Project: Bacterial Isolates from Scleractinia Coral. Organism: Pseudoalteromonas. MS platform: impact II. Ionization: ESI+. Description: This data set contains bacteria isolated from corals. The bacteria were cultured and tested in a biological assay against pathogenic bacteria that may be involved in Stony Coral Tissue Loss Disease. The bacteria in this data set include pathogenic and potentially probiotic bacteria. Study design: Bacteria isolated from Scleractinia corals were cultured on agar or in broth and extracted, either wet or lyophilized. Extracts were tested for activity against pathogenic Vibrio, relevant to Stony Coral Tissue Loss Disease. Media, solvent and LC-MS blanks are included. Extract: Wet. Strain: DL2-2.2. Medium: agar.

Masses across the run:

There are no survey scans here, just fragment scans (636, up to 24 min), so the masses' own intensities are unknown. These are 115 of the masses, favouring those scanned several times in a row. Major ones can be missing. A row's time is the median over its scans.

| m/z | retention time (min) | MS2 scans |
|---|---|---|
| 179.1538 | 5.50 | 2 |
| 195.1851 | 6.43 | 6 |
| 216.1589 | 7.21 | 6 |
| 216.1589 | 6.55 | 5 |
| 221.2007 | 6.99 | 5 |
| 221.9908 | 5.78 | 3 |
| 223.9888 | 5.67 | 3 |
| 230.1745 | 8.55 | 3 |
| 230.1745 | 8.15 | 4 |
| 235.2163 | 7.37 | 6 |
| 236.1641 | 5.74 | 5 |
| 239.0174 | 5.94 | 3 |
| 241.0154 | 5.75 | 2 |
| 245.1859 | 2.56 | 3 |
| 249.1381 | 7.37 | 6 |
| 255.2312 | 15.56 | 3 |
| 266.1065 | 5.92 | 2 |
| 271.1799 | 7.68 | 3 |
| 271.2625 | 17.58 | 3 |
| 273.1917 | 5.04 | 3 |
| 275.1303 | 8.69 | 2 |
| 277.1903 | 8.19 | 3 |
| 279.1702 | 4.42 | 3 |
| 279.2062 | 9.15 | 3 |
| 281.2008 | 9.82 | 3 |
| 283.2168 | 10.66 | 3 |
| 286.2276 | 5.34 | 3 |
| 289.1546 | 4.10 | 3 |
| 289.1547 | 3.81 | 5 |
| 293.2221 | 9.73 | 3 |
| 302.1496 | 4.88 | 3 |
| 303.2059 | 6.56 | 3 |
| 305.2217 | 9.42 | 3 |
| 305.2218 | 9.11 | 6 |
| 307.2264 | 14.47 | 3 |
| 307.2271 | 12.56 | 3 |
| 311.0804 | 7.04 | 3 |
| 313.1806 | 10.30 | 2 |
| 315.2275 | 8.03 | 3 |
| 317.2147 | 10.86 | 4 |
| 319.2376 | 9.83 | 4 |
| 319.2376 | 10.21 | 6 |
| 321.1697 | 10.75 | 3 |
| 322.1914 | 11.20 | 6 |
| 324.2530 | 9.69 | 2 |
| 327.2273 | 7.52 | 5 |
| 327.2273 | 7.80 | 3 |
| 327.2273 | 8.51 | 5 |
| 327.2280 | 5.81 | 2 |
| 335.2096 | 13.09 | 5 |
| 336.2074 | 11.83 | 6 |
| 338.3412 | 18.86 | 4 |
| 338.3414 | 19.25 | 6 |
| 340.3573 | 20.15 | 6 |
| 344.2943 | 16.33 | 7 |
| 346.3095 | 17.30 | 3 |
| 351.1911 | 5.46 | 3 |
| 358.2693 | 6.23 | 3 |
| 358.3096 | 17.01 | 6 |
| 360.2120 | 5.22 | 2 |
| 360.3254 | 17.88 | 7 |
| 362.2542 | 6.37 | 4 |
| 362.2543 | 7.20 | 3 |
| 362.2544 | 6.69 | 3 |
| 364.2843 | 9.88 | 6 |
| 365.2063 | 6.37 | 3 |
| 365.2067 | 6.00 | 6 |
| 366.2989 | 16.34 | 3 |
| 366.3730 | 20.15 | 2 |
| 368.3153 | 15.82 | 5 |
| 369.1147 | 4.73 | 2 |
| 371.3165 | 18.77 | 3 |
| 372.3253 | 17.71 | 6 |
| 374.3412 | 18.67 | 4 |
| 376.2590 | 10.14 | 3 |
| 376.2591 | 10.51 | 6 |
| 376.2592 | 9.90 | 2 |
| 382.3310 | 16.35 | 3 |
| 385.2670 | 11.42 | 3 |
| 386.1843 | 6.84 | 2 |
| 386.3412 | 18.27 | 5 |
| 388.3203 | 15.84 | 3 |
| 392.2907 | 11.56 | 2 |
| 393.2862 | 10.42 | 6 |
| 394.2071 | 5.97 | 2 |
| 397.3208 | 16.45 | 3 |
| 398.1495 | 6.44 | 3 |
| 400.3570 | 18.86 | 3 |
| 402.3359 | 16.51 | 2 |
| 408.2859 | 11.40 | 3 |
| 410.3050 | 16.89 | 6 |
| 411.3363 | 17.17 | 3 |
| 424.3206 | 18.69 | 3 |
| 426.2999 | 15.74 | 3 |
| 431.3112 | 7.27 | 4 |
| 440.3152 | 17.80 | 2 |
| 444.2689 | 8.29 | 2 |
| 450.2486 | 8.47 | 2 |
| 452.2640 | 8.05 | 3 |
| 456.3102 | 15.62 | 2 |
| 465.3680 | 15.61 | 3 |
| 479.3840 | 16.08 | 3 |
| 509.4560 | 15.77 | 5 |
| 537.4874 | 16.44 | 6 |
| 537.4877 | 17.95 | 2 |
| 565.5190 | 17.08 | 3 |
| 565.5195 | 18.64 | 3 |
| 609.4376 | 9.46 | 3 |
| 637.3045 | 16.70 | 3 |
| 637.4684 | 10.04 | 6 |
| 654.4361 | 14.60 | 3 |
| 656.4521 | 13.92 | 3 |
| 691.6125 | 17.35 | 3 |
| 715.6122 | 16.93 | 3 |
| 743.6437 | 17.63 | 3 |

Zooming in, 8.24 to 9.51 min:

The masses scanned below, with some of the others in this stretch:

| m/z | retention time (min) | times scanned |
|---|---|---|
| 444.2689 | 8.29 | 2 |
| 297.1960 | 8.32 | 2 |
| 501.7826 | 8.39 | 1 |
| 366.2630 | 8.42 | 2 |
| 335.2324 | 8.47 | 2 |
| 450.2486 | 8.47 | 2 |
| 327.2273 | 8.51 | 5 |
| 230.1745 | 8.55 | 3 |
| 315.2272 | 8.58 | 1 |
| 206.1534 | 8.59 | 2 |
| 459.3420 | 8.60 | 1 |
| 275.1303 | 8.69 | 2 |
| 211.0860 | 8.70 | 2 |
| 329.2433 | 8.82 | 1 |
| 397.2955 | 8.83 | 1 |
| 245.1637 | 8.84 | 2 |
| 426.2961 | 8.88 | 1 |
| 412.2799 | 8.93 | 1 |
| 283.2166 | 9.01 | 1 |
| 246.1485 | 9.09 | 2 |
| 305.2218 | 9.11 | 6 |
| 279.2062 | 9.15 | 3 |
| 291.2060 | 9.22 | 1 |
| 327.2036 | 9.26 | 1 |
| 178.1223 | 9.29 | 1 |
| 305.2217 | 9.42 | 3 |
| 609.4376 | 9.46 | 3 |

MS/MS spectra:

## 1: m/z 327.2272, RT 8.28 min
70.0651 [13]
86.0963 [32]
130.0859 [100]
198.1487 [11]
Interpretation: Likely formula C17H30N2O4 ([M+H]+, ion C17H31N2O4+). Class: Carboxylic acids and derivatives.
Assigned peaks:
- 70.0651 C4H8N+
- 86.0963 C5H12N+
- 130.0859 C6H12NO2+
- 198.1487 C11H20NO2+

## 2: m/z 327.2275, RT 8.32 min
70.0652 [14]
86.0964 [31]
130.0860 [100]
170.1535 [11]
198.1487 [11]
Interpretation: Likely formula C17H30N2O4 ([M+H]+, ion C17H31N2O4+). Class: Carboxylic acids and derivatives.
Assigned peaks:
- 70.0652 C4H8N+
- 86.0964 C5H12N+
- 130.0860 C6H12NO2+
- 170.1535 C10H20NO+
- 198.1487 C11H20NO2+

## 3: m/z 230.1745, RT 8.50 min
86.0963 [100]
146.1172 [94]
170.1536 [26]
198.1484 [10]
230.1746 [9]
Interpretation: Likely formula C12H23NO3 ([M+H]+, ion C12H24NO3+). Class: Carboxylic acids and derivatives.
Assigned peaks:
- 86.0963 C5H12N+
- 146.1172 C7H16NO2+ (loss of C5H8O)
- 170.1536 C10H20NO+ (loss of C2H4O2)
- 198.1484 C11H20NO2+ (loss of CH4O)
- 230.1746 C12H24NO3+ precursor
Structure candidates for C12H23NO3 [M+H]+, most likely first:
- methyl 4-methyl-2-(pentanoylamino)pentanoate, CCCCC(=O)NC(CC(C)C)C(=O)OC (0.10)
- not listed (0.90)

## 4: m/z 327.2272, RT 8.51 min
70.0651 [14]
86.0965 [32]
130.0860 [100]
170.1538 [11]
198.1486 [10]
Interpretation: Composition C17H31N2O4+; not identified further. Class: Carboxylic acids and derivatives.
Assigned peaks:
- 70.0651 C4H8N+
- 86.0965 C5H12N+
- 130.0860 C6H12NO2+
- 170.1538 C10H20NO+
- 198.1486 C11H20NO2+

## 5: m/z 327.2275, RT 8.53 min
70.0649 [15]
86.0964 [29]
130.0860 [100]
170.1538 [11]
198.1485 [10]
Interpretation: Likely formula C17H30N2O4 ([M+H]+, ion C17H31N2O4+). Class: Carboxylic acids and derivatives.
Assigned peaks:
- 70.0649 C4H8N+
- 86.0964 C5H12N+
- 130.0860 C6H12NO2+
- 170.1538 C10H20NO+
- 198.1485 C11H20NO2+

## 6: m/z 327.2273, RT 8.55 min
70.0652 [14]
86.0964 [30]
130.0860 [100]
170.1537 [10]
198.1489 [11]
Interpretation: Composition C17H31N2O4+; not identified further. Class: Carboxylic acids and derivatives.
Assigned peaks:
- 70.0652 C4H8N+
- 86.0964 C5H12N+
- 130.0860 C6H12NO2+
- 170.1537 C10H20NO+
- 198.1489 C11H20NO2+

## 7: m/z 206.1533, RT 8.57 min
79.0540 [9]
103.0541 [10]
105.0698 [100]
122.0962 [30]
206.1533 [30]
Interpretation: Likely formula C13H19NO ([M+H]+, ion C13H20NO+). Class: Fatty Acyls.
Assigned peaks:
- 79.0540 C6H7+
- 103.0541 C8H7+
- 105.0698 C8H9+
- 122.0962 C8H12N+ (loss of C5H8O)
- 206.1533 C13H20NO+ precursor
Structure candidates for C13H19NO [M+H]+, most likely first:
- N-(2-phenylethyl)pentanamide, CCCCC(=O)NCCc1ccccc1 (0.19)
- 3-methyl-n-(2-phenylethyl)butanamide, CC(C)CC(=O)NCCc1ccccc1 (0.19)
- 2-Methylbutyric acid 2-phenylethylamide, CCC(C)C(=O)NCCc1ccccc1 (0.03)
- not listed (0.59)

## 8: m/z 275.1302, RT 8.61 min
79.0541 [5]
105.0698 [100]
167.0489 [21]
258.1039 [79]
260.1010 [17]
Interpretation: Likely formula C16H19ClN2 ([M+H]+, ion C16H20ClN2+). Class: Benzene and substituted derivatives.
Assigned peaks:
- 79.0541 C6H7+
- 105.0698 C8H9+
- 167.0489 C9H10ClN+•
- 258.1039 C16H17ClN+ (loss of NH3)

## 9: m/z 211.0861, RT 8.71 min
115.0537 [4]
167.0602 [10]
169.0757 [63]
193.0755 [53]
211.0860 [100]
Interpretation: [M+H]+ of C13H10N2O, probably 1-acetyl beta carboline, CC(=O)c1nccc2c1[nH]c1ccccc12.
Assigned peaks:
- 115.0537 C9H7+ (loss of C4H4N2O)
- 167.0602 C11H7N2+ (loss of C2H4O)
- 169.0757 C11H9N2+ (loss of C2H2O)
- 193.0755 C13H9N2+ (loss of H2O)
- 211.0860 C13H11N2O+ precursor
Structure candidates for C13H10N2O [M+H]+, most likely first:
- 1-acetyl beta carboline, CC(=O)c1nccc2c1[nH]c1ccccc12 (0.74)
- 1-(3H-benzo[e]benzimidazol-2-yl)ethanone, CC(=O)c1nc2c(ccc3ccccc32)[nH]1 (0.05)
- not listed (0.21)

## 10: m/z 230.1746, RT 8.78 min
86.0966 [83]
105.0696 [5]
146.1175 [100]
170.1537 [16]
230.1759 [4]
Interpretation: Likely formula C12H23NO3 ([M+H]+, ion C12H24NO3+). Class: Carboxylic acids and derivatives.
Assigned peaks:
- 86.0966 C5H12N+
- 105.0696 C8H9+
- 146.1175 C7H16NO2+ (loss of C5H8O)
- 170.1537 C10H20NO+ (loss of C2H4O2)
- 230.1759 C12H24NO3+ precursor

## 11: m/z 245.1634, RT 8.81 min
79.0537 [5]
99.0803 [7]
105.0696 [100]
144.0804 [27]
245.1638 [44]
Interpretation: Tentative composition C15H21N2O+. A better scan would help confirm this.
Assigned peaks:
- 79.0537 C6H7+
- 99.0803 C6H11O+
- 105.0696 C8H9+
- 144.0804 C10H10N+
- 245.1638 C15H21N2O+ precursor
Structure candidates for C15H20N2O [M+H]+, most likely first:
- Tricladin A, CCC1(C)N=C(C)C(=O)N1CCc1ccccc1 (0.11)
- not listed (0.89)

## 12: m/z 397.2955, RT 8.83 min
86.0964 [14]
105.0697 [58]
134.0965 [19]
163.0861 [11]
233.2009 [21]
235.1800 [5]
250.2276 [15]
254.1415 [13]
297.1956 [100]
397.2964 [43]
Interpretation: Tentative composition C24H37N4O+.
Assigned peaks:
- 86.0964 C5H12N+
- 105.0697 C8H9+
- 134.0965 C9H12N+
- 163.0861 C9H11N2O+
- 233.2009 C15H25N2+
- 235.1800 C14H23N2O+
- 250.2276 C15H28N3+
- 254.1415 C16H18N2O+•
- 297.1956 C19H25N2O+
- 397.2964 C24H37N4O+ precursor

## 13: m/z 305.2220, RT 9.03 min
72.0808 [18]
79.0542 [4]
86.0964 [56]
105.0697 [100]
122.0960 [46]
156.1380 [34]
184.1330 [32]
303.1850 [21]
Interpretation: Likely formula C18H28N2O2 ([M+H]+, ion C18H29N2O2+). Class: Carboxylic acids and derivatives.
Assigned peaks:
- 72.0808 C4H10N+
- 79.0542 C6H7+
- 86.0964 C5H12N+
- 105.0697 C8H9+
- 122.0960 C8H12N+
- 156.1380 C9H18NO+
- 184.1330 C10H18NO2+
Structure candidates for C18H28N2O2 [M+H]+, most likely first:
- 2-(butanoylamino)-4-methyl-N-(2-phenylethyl)pentanamide, CCCC(=O)NC(CC(C)C)C(=O)NCCc1ccccc1 (0.13)
- CCCC(=O)NC(C(=O)NCCc1ccccc1)C(C)CC (in silico) (0.04)
- not listed (0.83)

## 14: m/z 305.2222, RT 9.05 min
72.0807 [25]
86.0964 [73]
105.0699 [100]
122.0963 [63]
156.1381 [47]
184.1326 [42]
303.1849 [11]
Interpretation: Likely formula C18H28N2O2 ([M+H]+, ion C18H29N2O2+). Class: Carboxylic acids and derivatives.
Assigned peaks:
- 72.0807 C4H10N+
- 86.0964 C5H12N+
- 105.0699 C8H9+
- 122.0963 C8H12N+
- 156.1381 C9H18NO+
- 184.1326 C10H18NO2+
Structure candidates for C18H28N2O2 [M+H]+, most likely first:
- 2-(butanoylamino)-4-methyl-N-(2-phenylethyl)pentanamide, CCCC(=O)NC(CC(C)C)C(=O)NCCc1ccccc1 (0.13)
- CCCC(=O)NC(C(=O)NCCc1ccccc1)C(C)CC (in silico) (0.04)
- not listed (0.83)

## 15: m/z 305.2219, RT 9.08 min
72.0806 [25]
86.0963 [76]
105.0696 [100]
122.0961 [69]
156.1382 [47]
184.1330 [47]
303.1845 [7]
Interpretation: Likely formula C18H28N2O2 ([M+H]+, ion C18H29N2O2+). Class: Carboxylic acids and derivatives.
Assigned peaks:
- 72.0806 C4H10N+
- 86.0963 C5H12N+
- 105.0696 C8H9+
- 122.0961 C8H12N+
- 156.1382 C9H18NO+
- 184.1330 C10H18NO2+
Structure candidates for C18H28N2O2 [M+H]+, most likely first:
- 2-(butanoylamino)-4-methyl-N-(2-phenylethyl)pentanamide, CCCC(=O)NC(CC(C)C)C(=O)NCCc1ccccc1 (0.13)
- CCCC(=O)NC(C(=O)NCCc1ccccc1)C(C)CC (in silico) (0.04)
- not listed (0.83)

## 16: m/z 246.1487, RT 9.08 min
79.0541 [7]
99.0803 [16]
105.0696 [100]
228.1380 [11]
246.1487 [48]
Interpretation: Likely formula C15H19NO2 ([M+H]+, ion C15H20NO2+).
Assigned peaks:
- 79.0541 C6H7+
- 99.0803 C6H11O+
- 105.0696 C8H9+
- 228.1380 C15H18NO+ (loss of H2O)
- 246.1487 C15H20NO2+ precursor

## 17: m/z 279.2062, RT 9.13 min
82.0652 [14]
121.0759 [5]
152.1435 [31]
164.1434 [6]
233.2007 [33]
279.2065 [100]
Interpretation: Composition C16H27N2O2+; not identified further.
Assigned peaks:
- 82.0652 C5H8N+
- 121.0759 C7H9N2+
- 152.1435 C10H18N+
- 164.1434 C11H18N+
- 233.2007 C15H25N2+ (loss of CH2O2)
- 279.2065 C16H27N2O2+ precursor
Structure candidates for C16H26N2O2 [M+H]+, most likely first:
- Sparteine-15-carboxylic acid, O=C(O)C1CCCC2C3CC(CN12)C1CCCCN1C3 (0.20)
- O=C(O)C1CCCC2C3CCCN4CCCC(CN12)C34 (in silico) (0.03)
- not listed (0.77)

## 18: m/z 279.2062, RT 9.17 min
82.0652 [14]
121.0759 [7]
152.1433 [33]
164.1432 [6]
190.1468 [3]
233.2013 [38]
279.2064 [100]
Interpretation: Composition C16H27N2O2+; not identified further.
Assigned peaks:
- 82.0652 C5H8N+
- 121.0759 C7H9N2+
- 152.1433 C10H18N+
- 164.1432 C11H18N+
- 233.2013 C15H25N2+ (loss of CH2O2)
- 279.2064 C16H27N2O2+ precursor

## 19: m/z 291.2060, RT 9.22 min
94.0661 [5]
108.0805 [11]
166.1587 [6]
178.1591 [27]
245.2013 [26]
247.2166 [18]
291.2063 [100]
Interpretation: Composition C17H27N2O2+; not identified further.
Assigned peaks:
- 108.0805 C7H10N+
- 166.1587 C11H20N+
- 178.1591 C12H20N+
- 245.2013 C16H25N2+ (loss of CH2O2)
- 247.2166 C16H27N2+ (loss of CO2)
- 291.2063 C17H27N2O2+ precursor

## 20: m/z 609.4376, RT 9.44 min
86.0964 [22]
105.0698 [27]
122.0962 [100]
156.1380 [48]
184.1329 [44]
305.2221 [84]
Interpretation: Possibly a dimer of the ion at 305.2221. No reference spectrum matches. Tentative formulas, best first: C34H62N2O5P+, score 0.10. By mass alone: 156.1380 C9H18NO+, 122.0962 C8H12N+, 105.0698 C8H9+, 86.0964 C5H12N+. Possible markers: 86.0964 (leucine or isoleucine immonium).

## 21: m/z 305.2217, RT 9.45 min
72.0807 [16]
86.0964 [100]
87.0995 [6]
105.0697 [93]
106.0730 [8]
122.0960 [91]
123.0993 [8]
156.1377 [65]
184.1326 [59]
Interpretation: Composition C18H29N2O2+; not identified further. Class: Carboxylic acids and derivatives.
Assigned peaks:
- 72.0807 C4H10N+
- 86.0964 C5H12N+
- 105.0697 C8H9+
- 122.0960 C8H12N+
- 156.1377 C9H18NO+
- 184.1326 C10H18NO2+

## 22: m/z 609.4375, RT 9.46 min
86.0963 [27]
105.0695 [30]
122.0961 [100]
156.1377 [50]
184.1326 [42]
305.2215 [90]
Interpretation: Possibly a dimer of the ion at 305.2215. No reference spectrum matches. Tentative formulas, best first: C34H62N2O5P+, score 0.08. By mass alone: 122.0961 C8H12N+, 105.0695 C8H9+, 86.0963 C5H12N+. Possible markers: 86.0963 (leucine or isoleucine immonium).

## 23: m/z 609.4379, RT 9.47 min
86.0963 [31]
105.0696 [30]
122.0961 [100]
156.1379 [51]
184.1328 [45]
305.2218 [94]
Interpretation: Possibly a dimer of the ion at 305.2218. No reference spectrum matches. Tentative formulas, best first: C34H62N2O5P+, score 0.10. By mass alone: 156.1379 C9H18NO+, 122.0961 C8H12N+, 105.0696 C8H9+, 86.0963 C5H12N+. Possible markers: 86.0963 (leucine or isoleucine immonium).

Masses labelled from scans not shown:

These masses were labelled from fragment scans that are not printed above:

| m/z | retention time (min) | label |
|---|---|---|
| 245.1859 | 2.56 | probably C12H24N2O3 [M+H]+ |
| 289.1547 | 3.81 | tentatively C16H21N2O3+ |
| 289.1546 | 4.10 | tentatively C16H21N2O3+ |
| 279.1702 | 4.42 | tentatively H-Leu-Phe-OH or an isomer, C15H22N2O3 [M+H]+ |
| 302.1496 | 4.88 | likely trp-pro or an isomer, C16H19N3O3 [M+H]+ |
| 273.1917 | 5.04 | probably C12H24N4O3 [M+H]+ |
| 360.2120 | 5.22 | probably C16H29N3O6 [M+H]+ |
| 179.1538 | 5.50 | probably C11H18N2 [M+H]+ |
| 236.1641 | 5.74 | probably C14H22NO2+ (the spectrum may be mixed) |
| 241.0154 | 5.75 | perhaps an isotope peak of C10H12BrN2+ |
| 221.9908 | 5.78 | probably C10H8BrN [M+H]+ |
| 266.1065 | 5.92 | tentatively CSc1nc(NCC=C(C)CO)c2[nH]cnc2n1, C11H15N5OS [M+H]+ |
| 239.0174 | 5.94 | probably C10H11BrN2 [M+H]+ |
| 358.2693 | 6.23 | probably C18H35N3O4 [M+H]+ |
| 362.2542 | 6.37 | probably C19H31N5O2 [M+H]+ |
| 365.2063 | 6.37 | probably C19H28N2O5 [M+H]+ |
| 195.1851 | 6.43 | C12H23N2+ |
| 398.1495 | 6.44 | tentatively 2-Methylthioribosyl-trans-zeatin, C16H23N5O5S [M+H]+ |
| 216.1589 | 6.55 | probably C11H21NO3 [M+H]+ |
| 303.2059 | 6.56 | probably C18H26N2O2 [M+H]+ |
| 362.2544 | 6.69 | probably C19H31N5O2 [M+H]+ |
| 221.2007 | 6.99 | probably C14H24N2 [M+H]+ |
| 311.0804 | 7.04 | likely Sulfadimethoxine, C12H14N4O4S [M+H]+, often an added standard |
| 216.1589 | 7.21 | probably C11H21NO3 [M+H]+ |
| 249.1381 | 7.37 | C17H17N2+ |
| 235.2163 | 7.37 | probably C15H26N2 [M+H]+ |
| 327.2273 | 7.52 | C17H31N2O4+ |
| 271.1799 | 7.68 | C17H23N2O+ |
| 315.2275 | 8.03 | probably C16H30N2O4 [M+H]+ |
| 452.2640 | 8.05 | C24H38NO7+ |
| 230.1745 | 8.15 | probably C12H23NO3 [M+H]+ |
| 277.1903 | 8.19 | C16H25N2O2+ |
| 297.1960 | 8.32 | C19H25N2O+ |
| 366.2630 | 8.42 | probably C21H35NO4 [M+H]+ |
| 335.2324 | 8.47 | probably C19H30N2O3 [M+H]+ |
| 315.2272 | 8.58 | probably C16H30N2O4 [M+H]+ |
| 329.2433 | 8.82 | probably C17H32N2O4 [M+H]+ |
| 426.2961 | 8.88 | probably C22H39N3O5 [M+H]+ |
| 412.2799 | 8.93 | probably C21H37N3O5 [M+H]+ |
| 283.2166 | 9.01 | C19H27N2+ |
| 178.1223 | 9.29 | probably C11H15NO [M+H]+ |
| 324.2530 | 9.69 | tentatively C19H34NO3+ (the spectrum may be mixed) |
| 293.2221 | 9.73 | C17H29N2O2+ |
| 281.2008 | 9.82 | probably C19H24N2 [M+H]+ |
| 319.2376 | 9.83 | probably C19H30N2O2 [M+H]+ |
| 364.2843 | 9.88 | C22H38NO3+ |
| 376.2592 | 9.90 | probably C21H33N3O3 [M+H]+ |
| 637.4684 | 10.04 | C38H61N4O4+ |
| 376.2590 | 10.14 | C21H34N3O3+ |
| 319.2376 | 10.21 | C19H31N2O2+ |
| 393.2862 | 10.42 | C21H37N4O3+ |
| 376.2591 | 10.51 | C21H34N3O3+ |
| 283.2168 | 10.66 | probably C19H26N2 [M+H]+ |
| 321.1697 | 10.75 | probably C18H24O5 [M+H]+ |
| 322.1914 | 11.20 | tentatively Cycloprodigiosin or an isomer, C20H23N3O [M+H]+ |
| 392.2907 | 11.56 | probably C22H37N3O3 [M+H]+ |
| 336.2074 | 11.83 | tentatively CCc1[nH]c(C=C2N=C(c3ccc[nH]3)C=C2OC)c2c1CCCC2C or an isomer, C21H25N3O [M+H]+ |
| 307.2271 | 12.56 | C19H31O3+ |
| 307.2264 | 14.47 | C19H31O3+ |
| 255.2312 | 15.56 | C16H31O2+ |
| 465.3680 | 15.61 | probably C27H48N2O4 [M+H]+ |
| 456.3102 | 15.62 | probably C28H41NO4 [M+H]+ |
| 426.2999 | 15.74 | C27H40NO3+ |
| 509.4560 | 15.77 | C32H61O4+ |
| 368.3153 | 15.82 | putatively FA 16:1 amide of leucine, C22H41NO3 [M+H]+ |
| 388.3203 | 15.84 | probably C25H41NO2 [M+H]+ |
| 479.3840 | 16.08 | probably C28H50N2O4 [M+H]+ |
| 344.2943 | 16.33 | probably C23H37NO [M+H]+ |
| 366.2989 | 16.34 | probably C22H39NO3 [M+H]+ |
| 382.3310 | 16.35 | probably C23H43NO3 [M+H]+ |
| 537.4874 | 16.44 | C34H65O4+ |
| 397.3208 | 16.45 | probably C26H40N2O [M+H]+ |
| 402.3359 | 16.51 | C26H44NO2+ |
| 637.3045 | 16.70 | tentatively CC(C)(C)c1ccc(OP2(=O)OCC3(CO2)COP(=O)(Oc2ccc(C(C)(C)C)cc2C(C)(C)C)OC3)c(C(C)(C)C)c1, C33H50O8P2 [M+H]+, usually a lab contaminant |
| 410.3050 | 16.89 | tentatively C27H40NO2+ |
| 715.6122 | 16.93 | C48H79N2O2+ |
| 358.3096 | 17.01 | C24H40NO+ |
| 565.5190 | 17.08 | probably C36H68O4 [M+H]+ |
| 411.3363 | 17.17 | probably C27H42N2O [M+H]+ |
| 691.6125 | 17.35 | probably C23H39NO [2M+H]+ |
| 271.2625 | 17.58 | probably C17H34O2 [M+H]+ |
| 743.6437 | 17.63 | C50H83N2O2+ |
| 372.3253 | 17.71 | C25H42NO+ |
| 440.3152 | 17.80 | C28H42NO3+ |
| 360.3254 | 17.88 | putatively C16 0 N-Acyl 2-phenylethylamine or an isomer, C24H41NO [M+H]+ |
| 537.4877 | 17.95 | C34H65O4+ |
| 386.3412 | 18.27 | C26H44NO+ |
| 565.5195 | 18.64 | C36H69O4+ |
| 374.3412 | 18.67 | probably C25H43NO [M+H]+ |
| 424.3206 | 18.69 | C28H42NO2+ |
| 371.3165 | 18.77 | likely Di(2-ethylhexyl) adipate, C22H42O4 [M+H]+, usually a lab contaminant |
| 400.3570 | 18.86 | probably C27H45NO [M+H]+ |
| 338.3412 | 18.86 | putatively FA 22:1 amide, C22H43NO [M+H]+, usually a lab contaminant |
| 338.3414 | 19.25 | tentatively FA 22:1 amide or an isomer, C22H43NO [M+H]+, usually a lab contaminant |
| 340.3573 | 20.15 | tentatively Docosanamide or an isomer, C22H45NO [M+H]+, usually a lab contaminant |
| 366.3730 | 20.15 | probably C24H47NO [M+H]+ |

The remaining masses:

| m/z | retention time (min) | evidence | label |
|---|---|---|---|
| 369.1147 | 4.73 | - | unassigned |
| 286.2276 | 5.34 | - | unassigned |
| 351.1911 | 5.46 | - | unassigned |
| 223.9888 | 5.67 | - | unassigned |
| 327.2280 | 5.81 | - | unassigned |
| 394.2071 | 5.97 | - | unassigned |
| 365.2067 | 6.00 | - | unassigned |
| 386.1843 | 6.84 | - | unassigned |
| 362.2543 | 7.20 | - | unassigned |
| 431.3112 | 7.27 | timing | probably [2M+H]+ of the molecule that gives 216.1589 (C11H21NO3) |
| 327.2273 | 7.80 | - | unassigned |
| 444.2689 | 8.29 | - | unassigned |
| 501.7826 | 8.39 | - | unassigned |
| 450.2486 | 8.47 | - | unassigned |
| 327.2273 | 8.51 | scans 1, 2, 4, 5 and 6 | probably C17H30N2O4 [M+H]+ |
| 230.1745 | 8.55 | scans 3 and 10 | probably C12H23NO3 [M+H]+ |
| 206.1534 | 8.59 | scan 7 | probably C13H19NO [M+H]+ |
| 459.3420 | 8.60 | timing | probably [2M+H]+ of the molecule that gives 230.1745 (C12H23NO3) |
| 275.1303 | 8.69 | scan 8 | probably C16H19ClN2 [M+H]+ |
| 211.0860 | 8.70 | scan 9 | likely 1-acetyl beta carboline, C13H10N2O [M+H]+ |
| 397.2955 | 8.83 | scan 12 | tentatively C24H37N4O+ |
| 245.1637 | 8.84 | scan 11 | tentatively C15H21N2O+ |
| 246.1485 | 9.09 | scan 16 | probably C15H19NO2 [M+H]+ |
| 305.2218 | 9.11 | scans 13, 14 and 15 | probably C18H28N2O2 [M+H]+ |
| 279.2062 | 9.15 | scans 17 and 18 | C16H27N2O2+ |
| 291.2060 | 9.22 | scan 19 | C17H27N2O2+ |
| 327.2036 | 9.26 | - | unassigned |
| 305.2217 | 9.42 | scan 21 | C18H29N2O2+ |
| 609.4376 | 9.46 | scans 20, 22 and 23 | unassigned |
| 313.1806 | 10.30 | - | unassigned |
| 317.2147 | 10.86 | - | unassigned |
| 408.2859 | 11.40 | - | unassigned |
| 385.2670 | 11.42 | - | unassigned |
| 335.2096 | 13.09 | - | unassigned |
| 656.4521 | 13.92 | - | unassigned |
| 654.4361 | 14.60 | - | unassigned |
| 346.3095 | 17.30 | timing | probably [M+H]+ of the molecule that gives 691.6125 (C23H39NO) |

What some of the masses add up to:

- At 7.21 min, 2 masses probably come from one molecule, C11H21NO3: 216.1589 [M+H]+ and 431.3112 [2M+H]+.
- At 8.55 min, 2 masses probably come from one molecule, C12H23NO3: 230.1745 [M+H]+ and 459.3420 [2M+H]+.
- At 17.35 min, 2 masses probably come from one molecule, C23H39NO: 691.6125 [2M+H]+ and 346.3095 [M+H]+.